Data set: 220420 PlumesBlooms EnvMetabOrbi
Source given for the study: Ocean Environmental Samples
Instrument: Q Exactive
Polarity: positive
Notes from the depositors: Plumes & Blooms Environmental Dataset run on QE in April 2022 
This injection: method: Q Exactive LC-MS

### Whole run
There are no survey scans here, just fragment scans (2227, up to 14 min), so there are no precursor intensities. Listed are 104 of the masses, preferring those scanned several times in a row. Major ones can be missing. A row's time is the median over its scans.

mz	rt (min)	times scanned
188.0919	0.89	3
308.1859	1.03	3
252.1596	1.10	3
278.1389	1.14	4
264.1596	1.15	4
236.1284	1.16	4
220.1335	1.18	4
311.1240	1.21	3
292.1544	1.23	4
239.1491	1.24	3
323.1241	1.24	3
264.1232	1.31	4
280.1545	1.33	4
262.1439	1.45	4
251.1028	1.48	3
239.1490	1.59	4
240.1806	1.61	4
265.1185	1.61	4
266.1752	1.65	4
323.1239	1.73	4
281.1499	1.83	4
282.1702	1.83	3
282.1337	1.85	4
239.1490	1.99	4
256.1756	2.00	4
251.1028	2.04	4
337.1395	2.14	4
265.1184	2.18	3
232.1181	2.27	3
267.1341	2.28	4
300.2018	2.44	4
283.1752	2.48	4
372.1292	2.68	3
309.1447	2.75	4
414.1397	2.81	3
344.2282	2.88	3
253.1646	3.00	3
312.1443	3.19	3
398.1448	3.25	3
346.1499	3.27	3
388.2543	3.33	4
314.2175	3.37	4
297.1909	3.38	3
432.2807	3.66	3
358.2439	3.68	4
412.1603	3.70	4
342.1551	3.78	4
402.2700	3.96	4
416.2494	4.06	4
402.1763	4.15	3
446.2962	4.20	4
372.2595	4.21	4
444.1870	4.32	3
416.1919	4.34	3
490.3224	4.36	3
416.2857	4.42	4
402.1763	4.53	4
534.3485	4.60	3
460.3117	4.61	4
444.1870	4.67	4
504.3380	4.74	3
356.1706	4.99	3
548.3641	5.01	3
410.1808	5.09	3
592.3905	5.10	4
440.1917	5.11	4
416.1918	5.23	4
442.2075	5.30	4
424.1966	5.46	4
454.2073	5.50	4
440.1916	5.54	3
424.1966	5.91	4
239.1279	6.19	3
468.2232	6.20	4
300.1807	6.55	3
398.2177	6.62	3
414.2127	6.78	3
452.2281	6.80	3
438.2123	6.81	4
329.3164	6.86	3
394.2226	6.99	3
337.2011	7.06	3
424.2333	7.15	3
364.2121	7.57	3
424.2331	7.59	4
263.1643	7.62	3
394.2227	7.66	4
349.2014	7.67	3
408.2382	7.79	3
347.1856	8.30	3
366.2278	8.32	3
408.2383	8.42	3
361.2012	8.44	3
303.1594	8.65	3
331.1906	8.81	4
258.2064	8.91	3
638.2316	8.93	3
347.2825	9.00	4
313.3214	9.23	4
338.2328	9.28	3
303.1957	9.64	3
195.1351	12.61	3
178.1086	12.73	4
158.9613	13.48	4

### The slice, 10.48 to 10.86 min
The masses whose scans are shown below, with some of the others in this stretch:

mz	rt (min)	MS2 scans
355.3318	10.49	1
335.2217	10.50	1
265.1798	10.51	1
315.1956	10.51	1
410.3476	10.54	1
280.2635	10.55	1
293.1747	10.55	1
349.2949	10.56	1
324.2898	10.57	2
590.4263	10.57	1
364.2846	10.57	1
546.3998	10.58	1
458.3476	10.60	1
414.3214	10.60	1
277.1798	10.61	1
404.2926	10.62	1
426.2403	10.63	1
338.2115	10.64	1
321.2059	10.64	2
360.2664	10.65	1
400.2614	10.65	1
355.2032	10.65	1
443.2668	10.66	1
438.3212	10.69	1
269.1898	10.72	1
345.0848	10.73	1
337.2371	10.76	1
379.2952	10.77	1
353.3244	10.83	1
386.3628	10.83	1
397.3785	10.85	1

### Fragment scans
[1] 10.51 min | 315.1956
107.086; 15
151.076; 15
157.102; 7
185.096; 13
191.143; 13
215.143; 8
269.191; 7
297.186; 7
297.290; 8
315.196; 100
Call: Ion formula C20H27O3+; adduct and structure open.
Peak formulas, by exact mass: 315.196 C20H27O3+ (precursor); 297.186 C20H25O2+ (H2O lost); 269.191 C19H25O+ (CH2O2 lost); 215.143 C15H19O+; 191.143 C13H19O+; 185.096 C13H13O+; 157.102 C12H13+; 151.076 C9H11O2+; 107.086 C8H11+

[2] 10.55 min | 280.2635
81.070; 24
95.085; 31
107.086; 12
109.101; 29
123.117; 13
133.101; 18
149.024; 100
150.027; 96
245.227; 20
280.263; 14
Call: Tentative composition C18H34NO+.

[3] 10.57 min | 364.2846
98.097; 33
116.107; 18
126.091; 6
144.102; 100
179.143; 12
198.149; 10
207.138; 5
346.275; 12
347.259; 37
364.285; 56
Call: Ion formula C22H38NO3+; adduct and structure open.
Peak formulas, by exact mass: 364.285 C22H38NO3+ (precursor); 347.259 C22H35O3+ (NH3 lost); 346.275 C22H36NO2+ (H2O lost); 207.138 C13H19O2+; 198.149 C11H20NO2+; 179.143 C12H19O+; 144.102 C7H14NO2+; 126.091 C7H12NO+; 116.107 C6H14NO+; 98.097 C6H12N+

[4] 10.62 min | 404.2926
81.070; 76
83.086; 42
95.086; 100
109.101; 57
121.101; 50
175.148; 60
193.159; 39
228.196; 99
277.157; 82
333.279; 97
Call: Tentative formulas, best first: C21H43NO4P+ 0.37. By mass alone: 121.101 C9H13+, 109.101 C8H13+, 95.086 C7H11+, 83.086 C6H11+, 81.070 C6H9+.

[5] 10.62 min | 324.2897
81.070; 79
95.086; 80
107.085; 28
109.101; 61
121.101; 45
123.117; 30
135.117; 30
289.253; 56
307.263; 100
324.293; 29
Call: Ion formula C20H38NO2+; adduct and structure open.
Peak formulas, by exact mass: 324.293 C20H38NO2+ (precursor); 307.263 C20H35O2+ (NH3 lost); 289.253 C20H33O+ (H2O + NH3 lost); 135.117 C10H15+; 123.117 C9H15+; 121.101 C9H13+; 109.101 C8H13+; 107.085 C8H11+; 95.086 C7H11+; 81.070 C6H9+

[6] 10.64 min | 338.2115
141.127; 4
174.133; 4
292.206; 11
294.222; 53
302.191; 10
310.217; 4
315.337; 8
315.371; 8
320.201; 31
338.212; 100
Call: Ion formula C22H28NO2+; adduct and structure open.
Peak formulas, by exact mass: 338.212 C22H28NO2+ (precursor); 320.201 C22H26NO+ (H2O lost); 310.217 C21H28NO+ (CO lost); 302.191 C22H24N+ (2 H2O lost); 294.222 C21H28N+ (CO2 lost); 292.206 C21H26N+ (CH2O2 lost); 141.127 C9H17O+

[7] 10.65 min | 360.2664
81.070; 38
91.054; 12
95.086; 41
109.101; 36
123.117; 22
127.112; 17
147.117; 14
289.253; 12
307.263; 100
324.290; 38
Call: Precursor loses HCl to 324.290. By mass alone: 147.117 C11H15+, 127.112 C8H15O+, 123.117 C9H15+, 109.101 C8H13+, 95.086 C7H11+, 91.054 C7H7+, 81.070 C6H9+.

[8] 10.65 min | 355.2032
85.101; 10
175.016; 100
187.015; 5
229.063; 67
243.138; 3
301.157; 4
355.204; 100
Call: Likely formula C19H31O4P ([M+H]+, ion C19H32O4P+). Class: Organic phosphoric acids and derivatives.
Peak formulas, by exact mass: 355.204 C19H32O4P+ (precursor); 301.157 C15H26O4P+ (C4H6 lost); 229.063 C10H14O4P+; 187.015 C7H8O4P+; 175.016 C6H8O4P+; 85.101 C6H13+

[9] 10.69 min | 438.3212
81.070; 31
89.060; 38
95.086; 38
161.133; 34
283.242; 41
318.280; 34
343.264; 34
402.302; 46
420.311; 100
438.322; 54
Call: Ion formula C25H44NO5+; adduct and structure open.
Peak formulas, by exact mass: 438.322 C25H44NO5+ (precursor); 420.311 C25H42NO4+ (H2O lost); 343.264 C23H35O2+; 318.280 C21H36NO+; 161.133 C12H17+; 95.086 C7H11+; 81.070 C6H9+

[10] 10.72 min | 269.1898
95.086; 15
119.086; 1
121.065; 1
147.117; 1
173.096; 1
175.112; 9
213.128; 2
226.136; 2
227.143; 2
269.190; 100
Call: Ion formula C19H25O+; adduct and structure open.
Peak formulas, by exact mass: 269.190 C19H25O+ (precursor); 227.143 C16H19O+ (C3H6 lost); 226.136 C16H18O+•; 213.128 C15H17O+ (C4H8 lost); 175.112 C12H15O+ (C7H10 lost); 173.096 C12H13O+ (C7H12 lost); 147.117 C11H15+; 121.065 C8H9O+; 119.086 C9H11+; 95.086 C7H11+

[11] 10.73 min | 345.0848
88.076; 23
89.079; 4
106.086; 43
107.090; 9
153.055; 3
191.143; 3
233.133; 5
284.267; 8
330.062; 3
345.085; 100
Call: Tentative formulas, best first: C13H18N2O7P+ 0.10. By mass alone: 153.055 C8H9O3+, 106.086 C4H12NO2+, 88.076 C4H10NO+.

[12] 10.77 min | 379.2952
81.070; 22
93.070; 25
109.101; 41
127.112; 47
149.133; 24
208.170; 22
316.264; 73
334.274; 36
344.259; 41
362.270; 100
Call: Ion formula C22H39N2O3+; adduct and structure open.
Peak formulas, by exact mass: 362.270 C22H36NO3+ (NH3 lost); 344.259 C22H34NO2+ (H2O + NH3 lost); 334.274 C21H36NO2+ (CH3NO lost); 316.264 C21H34NO+ (CH5NO2 lost); 208.170 C13H22NO+; 149.133 C11H17+; 127.112 C8H15O+; 109.101 C8H13+; 93.070 C7H9+; 81.070 C6H9+

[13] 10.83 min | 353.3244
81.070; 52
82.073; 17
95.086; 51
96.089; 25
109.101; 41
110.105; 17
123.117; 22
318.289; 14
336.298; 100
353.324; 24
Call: Tentative formulas, best first: C18H42N4NaO+ 0.09. Precursor loses NH3 to 336.298, H2O + NH3 to 318.289. By mass alone: 123.117 C9H15+, 109.101 C8H13+, 95.086 C7H11+, 81.070 C6H9+.

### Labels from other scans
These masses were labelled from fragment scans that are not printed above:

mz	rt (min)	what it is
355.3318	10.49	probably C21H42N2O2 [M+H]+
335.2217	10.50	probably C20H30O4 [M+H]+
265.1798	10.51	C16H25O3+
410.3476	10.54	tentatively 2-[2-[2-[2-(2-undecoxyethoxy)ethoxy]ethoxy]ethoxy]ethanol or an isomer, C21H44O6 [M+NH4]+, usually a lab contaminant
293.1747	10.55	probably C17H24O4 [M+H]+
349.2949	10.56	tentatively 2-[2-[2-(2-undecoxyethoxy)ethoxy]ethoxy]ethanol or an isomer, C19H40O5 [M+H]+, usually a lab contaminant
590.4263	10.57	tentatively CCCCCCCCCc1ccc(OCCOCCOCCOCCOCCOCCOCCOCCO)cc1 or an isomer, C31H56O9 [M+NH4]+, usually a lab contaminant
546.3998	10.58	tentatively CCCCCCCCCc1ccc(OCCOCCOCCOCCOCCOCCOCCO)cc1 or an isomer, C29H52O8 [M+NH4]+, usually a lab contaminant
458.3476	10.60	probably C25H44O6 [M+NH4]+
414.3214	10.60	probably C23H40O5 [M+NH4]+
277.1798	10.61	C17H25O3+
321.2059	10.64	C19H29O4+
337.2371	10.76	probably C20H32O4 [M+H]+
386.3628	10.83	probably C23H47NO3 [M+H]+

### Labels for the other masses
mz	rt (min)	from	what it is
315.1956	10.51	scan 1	C20H27O3+
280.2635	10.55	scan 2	tentatively C18H34NO+
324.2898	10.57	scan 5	C20H38NO2+
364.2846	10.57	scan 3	C22H38NO3+
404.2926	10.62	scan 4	unassigned
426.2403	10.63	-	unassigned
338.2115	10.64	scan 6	C22H28NO2+
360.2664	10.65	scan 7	unassigned
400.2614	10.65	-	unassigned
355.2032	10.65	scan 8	probably C19H31O4P [M+H]+
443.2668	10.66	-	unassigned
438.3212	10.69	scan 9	C25H44NO5+
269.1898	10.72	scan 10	C19H25O+
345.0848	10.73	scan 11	unassigned
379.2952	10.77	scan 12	C22H39N2O3+
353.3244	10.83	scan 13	unassigned
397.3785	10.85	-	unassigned